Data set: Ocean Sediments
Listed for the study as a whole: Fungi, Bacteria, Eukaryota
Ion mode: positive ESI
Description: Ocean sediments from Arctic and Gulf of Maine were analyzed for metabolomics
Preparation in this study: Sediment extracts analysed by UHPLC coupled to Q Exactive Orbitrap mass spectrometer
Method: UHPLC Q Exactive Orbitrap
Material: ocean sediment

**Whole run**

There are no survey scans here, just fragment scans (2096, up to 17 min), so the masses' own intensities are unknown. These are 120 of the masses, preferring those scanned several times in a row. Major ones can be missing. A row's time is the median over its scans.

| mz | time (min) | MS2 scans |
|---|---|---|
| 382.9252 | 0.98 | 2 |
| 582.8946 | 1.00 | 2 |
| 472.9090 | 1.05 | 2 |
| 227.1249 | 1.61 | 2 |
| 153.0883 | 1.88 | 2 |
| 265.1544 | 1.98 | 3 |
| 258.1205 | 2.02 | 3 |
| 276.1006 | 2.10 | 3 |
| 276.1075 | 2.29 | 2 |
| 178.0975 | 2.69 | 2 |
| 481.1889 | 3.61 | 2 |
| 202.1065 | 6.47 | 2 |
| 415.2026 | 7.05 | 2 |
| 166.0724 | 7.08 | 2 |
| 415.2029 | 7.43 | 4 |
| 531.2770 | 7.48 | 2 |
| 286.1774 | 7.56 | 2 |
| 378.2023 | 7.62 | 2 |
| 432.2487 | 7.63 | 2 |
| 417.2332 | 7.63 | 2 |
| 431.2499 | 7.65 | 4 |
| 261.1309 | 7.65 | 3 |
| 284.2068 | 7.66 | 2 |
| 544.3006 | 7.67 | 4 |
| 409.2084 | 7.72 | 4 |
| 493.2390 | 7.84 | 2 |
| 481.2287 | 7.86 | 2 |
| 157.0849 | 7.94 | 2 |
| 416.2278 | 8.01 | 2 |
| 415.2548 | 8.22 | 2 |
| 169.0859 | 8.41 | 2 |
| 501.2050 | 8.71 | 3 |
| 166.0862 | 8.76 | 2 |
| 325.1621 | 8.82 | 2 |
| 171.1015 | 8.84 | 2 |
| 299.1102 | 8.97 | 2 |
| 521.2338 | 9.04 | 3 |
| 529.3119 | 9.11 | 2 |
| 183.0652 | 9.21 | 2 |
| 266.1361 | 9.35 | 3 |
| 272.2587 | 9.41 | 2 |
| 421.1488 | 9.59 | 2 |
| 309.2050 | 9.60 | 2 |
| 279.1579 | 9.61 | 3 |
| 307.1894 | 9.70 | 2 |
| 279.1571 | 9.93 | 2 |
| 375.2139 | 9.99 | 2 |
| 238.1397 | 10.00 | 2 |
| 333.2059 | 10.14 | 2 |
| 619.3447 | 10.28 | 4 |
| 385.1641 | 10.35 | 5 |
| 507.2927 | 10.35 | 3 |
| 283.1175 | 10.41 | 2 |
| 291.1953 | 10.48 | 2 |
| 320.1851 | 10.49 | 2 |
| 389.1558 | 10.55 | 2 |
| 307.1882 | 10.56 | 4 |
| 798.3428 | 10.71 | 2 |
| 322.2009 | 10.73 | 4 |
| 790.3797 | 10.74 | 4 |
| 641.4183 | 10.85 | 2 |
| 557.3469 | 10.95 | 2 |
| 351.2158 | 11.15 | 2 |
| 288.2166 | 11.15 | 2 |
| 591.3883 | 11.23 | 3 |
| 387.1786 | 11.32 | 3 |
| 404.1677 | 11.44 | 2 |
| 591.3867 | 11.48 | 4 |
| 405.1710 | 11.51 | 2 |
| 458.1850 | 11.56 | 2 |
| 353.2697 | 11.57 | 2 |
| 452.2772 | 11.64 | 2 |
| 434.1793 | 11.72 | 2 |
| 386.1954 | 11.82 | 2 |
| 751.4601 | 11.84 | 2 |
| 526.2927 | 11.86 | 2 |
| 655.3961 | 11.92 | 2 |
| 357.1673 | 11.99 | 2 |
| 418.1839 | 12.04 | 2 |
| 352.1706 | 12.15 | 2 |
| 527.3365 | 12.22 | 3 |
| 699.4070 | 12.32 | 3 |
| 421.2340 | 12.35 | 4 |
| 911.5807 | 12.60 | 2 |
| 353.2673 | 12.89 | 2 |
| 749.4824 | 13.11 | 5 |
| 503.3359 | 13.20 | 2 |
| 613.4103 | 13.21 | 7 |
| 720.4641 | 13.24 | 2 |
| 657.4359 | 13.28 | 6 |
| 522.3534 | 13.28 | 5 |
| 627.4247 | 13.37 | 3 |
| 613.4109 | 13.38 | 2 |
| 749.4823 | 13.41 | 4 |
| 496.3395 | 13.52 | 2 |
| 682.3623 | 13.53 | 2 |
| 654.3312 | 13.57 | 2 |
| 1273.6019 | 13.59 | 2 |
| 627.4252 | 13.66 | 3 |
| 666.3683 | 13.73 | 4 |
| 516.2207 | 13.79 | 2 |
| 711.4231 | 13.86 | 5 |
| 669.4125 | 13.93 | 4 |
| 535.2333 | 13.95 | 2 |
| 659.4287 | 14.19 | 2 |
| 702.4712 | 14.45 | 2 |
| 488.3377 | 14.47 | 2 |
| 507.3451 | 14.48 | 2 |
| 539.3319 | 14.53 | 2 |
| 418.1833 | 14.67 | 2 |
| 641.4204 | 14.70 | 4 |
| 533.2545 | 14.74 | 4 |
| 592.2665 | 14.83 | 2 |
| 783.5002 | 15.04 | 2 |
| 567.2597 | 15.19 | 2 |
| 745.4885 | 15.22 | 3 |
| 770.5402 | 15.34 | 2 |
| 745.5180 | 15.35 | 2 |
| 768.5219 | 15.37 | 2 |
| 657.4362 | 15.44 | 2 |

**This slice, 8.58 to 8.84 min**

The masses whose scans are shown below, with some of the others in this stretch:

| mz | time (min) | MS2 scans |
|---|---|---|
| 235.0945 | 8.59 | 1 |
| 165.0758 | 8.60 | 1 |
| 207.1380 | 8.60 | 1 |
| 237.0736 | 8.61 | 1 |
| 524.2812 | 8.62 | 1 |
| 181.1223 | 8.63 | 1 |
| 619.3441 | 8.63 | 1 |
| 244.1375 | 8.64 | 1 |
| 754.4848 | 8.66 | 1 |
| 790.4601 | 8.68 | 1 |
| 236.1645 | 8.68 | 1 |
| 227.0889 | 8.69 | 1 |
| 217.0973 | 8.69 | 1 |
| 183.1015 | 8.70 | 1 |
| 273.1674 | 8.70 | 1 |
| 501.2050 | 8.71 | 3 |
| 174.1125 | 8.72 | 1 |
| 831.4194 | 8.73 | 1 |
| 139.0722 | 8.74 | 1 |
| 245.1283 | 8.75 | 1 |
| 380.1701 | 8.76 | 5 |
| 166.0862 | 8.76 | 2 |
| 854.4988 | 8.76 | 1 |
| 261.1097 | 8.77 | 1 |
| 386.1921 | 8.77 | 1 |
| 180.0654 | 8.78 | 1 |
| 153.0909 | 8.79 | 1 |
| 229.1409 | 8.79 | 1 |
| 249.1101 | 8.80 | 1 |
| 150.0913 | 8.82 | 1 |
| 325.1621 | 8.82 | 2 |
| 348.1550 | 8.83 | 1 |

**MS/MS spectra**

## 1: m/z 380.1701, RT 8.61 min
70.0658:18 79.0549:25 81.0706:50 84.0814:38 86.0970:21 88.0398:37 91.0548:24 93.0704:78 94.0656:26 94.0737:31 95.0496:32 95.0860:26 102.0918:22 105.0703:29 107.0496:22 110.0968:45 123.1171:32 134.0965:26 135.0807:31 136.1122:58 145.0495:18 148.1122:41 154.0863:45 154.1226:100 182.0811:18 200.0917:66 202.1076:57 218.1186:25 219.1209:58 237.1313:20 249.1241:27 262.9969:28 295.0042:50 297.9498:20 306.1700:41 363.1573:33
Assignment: Composition C19H26NO7+; not identified further. (p = 0.93).
Assigned peaks: 70.0658: C4H8N+ | 79.0549: C6H7+ | 81.0706: C6H9+ | 84.0814: C5H10N+ | 86.0970: C5H12N+ | 88.0398: C3H6NO2+ | 91.0548: C7H7+ | 93.0704: C7H9+ | 94.0656: C6H8N+ | 95.0496: C6H7O+ | 95.0860: C7H11+ | 102.0918: C5H12NO+ | 105.0703: C8H9+ | 107.0496: C7H7O+ | 110.0968: C7H12N+ | 123.1171: C9H15+ | 134.0965: C9H12N+ | 135.0807: C9H11O+ | 136.1122: C9H14N+ | 145.0495: C6H9O4+ | 148.1122: C10H14N+ | 154.0863: C8H12NO2+ | 154.1226: C9H16NO+ | 182.0811: C9H12NO3+ | 200.0917: C9H14NO4+ | 202.1076: C9H16NO4+ | 218.1186: C13H16NO2+ | 306.1700: C17H24NO4+ loss of C2H2O3

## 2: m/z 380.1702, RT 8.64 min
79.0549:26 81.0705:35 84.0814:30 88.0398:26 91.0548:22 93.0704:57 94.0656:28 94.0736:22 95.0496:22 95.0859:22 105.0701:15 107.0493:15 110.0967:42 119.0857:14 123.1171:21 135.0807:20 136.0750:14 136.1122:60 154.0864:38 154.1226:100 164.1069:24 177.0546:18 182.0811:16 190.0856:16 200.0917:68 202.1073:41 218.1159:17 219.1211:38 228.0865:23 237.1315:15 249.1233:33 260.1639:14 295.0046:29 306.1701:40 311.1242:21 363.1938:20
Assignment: Composition C19H26NO7+; not identified further. (p = 0.93).
Assigned peaks: 79.0549: C6H7+ | 81.0705: C6H9+ | 84.0814: C5H10N+ | 88.0398: C3H6NO2+ | 91.0548: C7H7+ | 93.0704: C7H9+ | 94.0656: C6H8N+ | 95.0496: C6H7O+ | 95.0859: C7H11+ | 105.0701: C8H9+ | 107.0493: C7H7O+ | 110.0967: C7H12N+ | 119.0857: C9H11+ | 123.1171: C9H15+ | 135.0807: C9H11O+ | 136.1122: C9H14N+ | 154.0864: C8H12NO2+ | 154.1226: C9H16NO+ | 164.1069: C10H14NO+ | 177.0546: C10H9O3+ | 182.0811: C9H12NO3+ | 200.0917: C9H14NO4+ | 202.1073: C9H16NO4+ | 228.0865: C10H14NO5+ | 306.1701: C17H24NO4+ loss of C2H2O3

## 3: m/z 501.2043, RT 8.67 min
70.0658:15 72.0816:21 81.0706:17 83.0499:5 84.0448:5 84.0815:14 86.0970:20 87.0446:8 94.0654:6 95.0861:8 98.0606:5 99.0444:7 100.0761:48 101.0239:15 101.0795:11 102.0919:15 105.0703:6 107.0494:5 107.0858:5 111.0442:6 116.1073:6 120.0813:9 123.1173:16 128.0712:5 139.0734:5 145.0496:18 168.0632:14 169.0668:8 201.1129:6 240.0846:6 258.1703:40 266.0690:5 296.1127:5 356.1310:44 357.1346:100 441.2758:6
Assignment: Low-mass fragments fit 145.0496 C6H9O4+, 128.0712 C6H10NO2+, 123.1173 C9H15+, 120.0813 C8H10N+, 116.1073 C6H14NO+, 111.0442 C6H7O2+, 107.0494 C7H7O+, 105.0703 C8H9+, 102.0919 C5H12NO+, 101.0239 C4H5O3+, 100.0761 C5H10NO+, 99.0444 C5H7O2+, 98.0606 C5H8NO+, 95.0861 C7H11+, 94.0654 C6H8N+, 87.0446 C4H7O2+, 86.0970 C5H12N+, 84.0448 C4H6NO+. Commonly read as 86.0970 (leucine or isoleucine immonium), though other structures fit. No formula scored well. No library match.

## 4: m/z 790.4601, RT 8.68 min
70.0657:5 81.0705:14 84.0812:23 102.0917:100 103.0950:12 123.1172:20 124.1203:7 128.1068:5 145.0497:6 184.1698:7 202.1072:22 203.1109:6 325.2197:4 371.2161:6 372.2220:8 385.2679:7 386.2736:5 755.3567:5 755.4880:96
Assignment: Low-mass fragments fit 145.0497 C6H9O4+, 123.1172 C9H15+, 102.0917 C5H12NO+, 84.0812 C5H10N+, 81.0705 C6H9+. Commonly read as 84.0812 (lysine or pipecolate immonium), though other structures fit. No formula scored well. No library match.

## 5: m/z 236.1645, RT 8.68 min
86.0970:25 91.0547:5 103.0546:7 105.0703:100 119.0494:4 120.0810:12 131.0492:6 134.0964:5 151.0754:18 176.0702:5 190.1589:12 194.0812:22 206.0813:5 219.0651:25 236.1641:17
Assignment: Ion C14H22NO2+, likely [M+H]+ of C14H21NO2; structure open. (p = 0.96).
Assigned peaks: 86.0970: C5H12N+ | 91.0547: C7H7+ | 103.0546: C8H7+ | 105.0703: C8H9+ | 119.0494: C8H7O+ | 120.0810: C8H10N+ | 134.0964: C9H12N+ | 151.0754: C9H11O2+ loss of C5H11N | 190.1589: C13H20N+ loss of CH2O2 | 236.1641: precursor

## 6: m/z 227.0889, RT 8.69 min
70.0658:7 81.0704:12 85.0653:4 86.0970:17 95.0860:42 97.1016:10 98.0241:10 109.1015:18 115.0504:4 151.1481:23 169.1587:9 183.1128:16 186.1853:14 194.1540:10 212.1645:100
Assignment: Low-mass fragments fit 97.1016 C7H13+, 95.0860 C7H11+, 81.0704 C6H9+. No formula scored well. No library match.

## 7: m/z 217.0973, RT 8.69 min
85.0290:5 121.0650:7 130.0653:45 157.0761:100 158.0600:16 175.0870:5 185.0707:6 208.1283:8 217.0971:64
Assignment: Composition C12H13N2O2+; not identified further. (p = 1.00).
Assigned peaks: 85.0290: C4H5O2+ | 121.0650: C8H9O+ loss of C4H4N2O | 130.0653: C9H8N+ loss of C3H5NO2 | 157.0761: C10H9N2+ loss of C2H4O2 | 158.0600: C10H8NO+ loss of C2H5NO | 175.0870: C10H11N2O+ loss of C2H2O | 185.0707: C11H9N2O+ loss of CH4O | 217.0971: precursor

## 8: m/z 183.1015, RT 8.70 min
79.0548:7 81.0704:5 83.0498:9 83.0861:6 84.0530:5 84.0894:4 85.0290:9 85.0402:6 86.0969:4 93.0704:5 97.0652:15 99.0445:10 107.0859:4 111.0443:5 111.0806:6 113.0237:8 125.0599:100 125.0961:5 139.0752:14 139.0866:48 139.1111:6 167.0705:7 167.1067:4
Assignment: Ion C10H15O3+, likely [M+H]+ of C10H14O3; structure open. (p = 0.76).
Assigned peaks: 79.0548: C6H7+ | 81.0704: C6H9+ | 83.0498: C5H7O+ | 83.0861: C6H11+ | 85.0290: C4H5O2+ loss of C6H10O | 93.0704: C7H9+ loss of C3H6O3 | 97.0652: C6H9O+ loss of C4H6O2 | 99.0445: C5H7O2+ loss of C5H8O | 107.0859: C8H11+ loss of C2H4O3 | 111.0443: C6H7O2+ loss of C4H8O | 111.0806: C7H11O+ loss of C3H4O2 | 113.0237: C5H5O3+ loss of C5H10 | 125.0599: C7H9O2+ loss of C3H6O | 125.0961: C8H13O+ loss of C2H2O2 | 139.0752: C8H11O2+ loss of C2H4O | 139.1111: C9H15O+ loss of CO2 | 167.0705: C9H11O3+ loss of CH4

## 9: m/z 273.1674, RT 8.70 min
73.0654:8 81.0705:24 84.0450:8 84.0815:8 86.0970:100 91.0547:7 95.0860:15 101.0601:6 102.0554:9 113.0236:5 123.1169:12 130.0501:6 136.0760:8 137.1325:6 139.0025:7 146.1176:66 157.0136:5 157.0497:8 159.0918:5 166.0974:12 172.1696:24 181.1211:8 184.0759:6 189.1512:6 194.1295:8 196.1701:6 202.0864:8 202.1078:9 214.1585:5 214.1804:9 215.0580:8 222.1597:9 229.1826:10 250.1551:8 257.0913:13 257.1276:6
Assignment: Low-mass fragments fit 166.0974 C8H12N3O+, 137.1325 C10H17+, 136.0760 C8H10NO+, 123.1169 C9H15+, 95.0860 C7H11+, 91.0547 C7H7+, 86.0970 C5H12N+, 84.0450 C4H6NO+, 81.0705 C6H9+, 73.0654 C4H9O+. No formula scored well. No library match.

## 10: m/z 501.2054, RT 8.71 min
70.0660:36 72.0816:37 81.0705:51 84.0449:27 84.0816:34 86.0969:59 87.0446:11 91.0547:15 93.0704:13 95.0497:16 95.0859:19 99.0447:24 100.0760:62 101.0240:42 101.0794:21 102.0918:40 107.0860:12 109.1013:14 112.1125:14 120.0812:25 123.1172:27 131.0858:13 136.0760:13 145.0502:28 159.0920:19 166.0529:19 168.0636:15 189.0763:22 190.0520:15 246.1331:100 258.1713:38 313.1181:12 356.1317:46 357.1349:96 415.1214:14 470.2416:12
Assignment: Low-mass fragments fit 159.0920 C10H11N2+, 145.0502 C6H9O4+, 136.0760 C8H10NO+, 131.0858 C10H11+, 123.1172 C9H15+, 120.0812 C8H10N+, 112.1125 C7H14N+, 109.1013 C8H13+, 107.0860 C8H11+, 102.0918 C5H12NO+, 101.0240 C4H5O3+, 100.0760 C5H10NO+, 99.0447 C5H7O2+, 95.0859 C7H11+, 95.0497 C6H7O+, 93.0704 C7H9+, 91.0547 C7H7+, 87.0446 C4H7O2+, 86.0969 C5H12N+, 84.0449 C4H6NO+, 81.0705 C6H9+. Commonly read as 159.0920 (tryptophan immonium), 120.0812 (phenylalanine immonium), 86.0969 (leucine or isoleucine immonium), though other structures fit. No formula scored well. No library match.

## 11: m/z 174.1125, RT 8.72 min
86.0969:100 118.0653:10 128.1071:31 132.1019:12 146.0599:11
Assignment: [M+H]+ of C8H15NO3; a weak lead is N-acetyl-l-leucine, CC(=O)NC(CC(C)C)C(=O)O or something close to it. (p = 0.62).
Assigned peaks: 86.0969: C5H12N+ loss of C3H4O3 | 128.1071: C7H14NO+ loss of CH2O2 | 132.1019: C6H14NO2+ loss of C2H2O

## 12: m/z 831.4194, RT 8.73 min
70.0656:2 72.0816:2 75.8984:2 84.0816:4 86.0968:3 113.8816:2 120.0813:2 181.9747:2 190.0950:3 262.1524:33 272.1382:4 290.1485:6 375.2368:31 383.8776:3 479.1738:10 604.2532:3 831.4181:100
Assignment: Low-mass fragments fit 120.0813 C8H10N+, 86.0968 C5H12N+, 70.0656 C4H8N+. No formula scored well. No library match.

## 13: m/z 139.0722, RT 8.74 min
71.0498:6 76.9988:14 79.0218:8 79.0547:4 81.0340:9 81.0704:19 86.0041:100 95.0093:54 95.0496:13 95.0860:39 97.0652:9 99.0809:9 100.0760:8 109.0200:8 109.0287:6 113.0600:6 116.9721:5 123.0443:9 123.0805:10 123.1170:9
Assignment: Low-mass fragments fit 99.0809 C6H11O+, 71.0498 C4H7O+. No formula scored well. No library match.

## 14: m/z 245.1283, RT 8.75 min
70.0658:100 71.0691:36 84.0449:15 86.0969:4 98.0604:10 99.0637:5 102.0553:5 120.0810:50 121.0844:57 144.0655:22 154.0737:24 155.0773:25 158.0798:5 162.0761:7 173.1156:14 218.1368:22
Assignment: [M+H]+ of C14H16N2O2; probably cyclo(L-Phe-D-Pro), O=C1NC(Cc2ccccc2)C(=O)N2CCCC12 or a near isomer. (p = 0.85). Class: Carboxylic acids and derivatives.
Assigned peaks: 70.0658: C4H8N+ | 84.0449: C4H6NO+ | 86.0969: C5H12N+ | 98.0604: C5H8NO+ | 102.0553: C4H8NO2+ | 120.0810: C8H10N+ | 154.0737: C7H10N2O2+•

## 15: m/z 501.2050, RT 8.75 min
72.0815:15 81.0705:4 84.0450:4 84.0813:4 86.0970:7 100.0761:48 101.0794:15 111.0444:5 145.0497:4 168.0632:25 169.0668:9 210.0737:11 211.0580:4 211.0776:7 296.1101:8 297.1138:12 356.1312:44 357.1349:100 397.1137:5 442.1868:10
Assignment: Low-mass fragments fit 111.0444 C6H7O2+, 100.0761 C5H10NO+, 86.0970 C5H12N+. No formula scored well. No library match.

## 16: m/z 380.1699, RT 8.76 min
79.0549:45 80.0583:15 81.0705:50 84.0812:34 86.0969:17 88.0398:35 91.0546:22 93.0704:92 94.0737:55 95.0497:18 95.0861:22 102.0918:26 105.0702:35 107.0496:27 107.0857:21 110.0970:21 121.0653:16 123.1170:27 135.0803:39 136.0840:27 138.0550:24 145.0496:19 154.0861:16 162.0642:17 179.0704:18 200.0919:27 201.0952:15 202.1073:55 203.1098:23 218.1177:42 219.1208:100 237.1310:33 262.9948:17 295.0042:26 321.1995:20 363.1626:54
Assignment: Best ion formula, uncertain: C19H26NO7+. (p = 0.77).
Assigned peaks: 79.0549: C6H7+ | 81.0705: C6H9+ | 84.0812: C5H10N+ | 86.0969: C5H12N+ | 88.0398: C3H6NO2+ | 91.0546: C7H7+ | 93.0704: C7H9+ | 95.0497: C6H7O+ | 95.0861: C7H11+ | 102.0918: C5H12NO+ | 105.0702: C8H9+ | 107.0496: C7H7O+ | 107.0857: C8H11+ | 110.0970: C7H12N+ | 121.0653: C8H9O+ | 123.1170: C9H15+ | 135.0803: C9H11O+ | 138.0550: C7H8NO2+ | 145.0496: C6H9O4+ | 154.0861: C8H12NO2+ | 179.0704: C10H11O3+ | 200.0919: C9H14NO4+ | 202.1073: C9H16NO4+ | 218.1177: C13H16NO2+

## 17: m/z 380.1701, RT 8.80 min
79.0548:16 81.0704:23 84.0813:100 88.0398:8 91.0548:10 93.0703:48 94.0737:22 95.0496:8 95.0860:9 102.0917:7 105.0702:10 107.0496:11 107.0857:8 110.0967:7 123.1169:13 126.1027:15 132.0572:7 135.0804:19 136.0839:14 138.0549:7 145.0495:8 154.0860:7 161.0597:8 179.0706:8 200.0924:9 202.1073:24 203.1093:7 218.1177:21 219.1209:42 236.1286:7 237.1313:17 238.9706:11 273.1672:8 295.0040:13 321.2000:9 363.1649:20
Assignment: Best ion formula, uncertain: C19H26NO7+. (p = 0.77).
Assigned peaks: 79.0548: C6H7+ | 81.0704: C6H9+ | 84.0813: C5H10N+ | 88.0398: C3H6NO2+ | 91.0548: C7H7+ | 93.0703: C7H9+ | 95.0496: C6H7O+ | 95.0860: C7H11+ | 102.0917: C5H12NO+ | 105.0702: C8H9+ | 107.0496: C7H7O+ | 107.0857: C8H11+ | 110.0967: C7H12N+ | 123.1169: C9H15+ | 135.0804: C9H11O+ | 138.0549: C7H8NO2+ | 145.0495: C6H9O4+ | 154.0860: C8H12NO2+ | 161.0597: C10H9O2+ | 179.0706: C10H11O3+ | 200.0924: C9H14NO4+ | 202.1073: C9H16NO4+ | 218.1177: C13H16NO2+ | 236.1286: C13H18NO3+

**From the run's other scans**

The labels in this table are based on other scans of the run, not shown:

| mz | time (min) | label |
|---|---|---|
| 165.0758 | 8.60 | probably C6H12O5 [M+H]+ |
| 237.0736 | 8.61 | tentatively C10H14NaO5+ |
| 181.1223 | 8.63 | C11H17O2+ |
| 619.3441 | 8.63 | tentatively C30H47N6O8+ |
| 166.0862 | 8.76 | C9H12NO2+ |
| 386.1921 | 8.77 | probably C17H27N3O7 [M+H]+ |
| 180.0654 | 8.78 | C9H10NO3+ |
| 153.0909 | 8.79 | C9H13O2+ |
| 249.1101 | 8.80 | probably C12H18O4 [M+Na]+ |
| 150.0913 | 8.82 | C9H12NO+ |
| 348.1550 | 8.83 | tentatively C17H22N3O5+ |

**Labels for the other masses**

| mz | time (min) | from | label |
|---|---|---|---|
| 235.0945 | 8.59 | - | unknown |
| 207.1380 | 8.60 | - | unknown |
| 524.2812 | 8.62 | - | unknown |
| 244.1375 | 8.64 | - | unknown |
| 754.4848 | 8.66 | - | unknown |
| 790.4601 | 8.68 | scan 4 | unknown |
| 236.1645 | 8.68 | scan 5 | probably C14H21NO2 [M+H]+ |
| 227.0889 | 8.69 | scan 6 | unknown |
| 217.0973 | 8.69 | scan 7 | C12H13N2O2+ |
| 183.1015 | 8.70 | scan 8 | probably C10H14O3 [M+H]+ |
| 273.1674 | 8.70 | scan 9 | unknown |
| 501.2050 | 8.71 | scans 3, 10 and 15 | unknown |
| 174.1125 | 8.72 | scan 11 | tentatively N-acetyl-l-leucine or an isomer, C8H15NO3 [M+H]+ |
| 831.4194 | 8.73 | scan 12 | unknown |
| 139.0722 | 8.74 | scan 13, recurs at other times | unknown (perhaps background, or a peak's tail) |
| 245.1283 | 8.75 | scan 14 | likely cyclo(L-Phe-D-Pro) or an isomer, C14H16N2O2 [M+H]+ |
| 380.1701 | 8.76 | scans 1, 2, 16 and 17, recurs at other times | C19H26NO7+ (perhaps background, or a peak's tail) |
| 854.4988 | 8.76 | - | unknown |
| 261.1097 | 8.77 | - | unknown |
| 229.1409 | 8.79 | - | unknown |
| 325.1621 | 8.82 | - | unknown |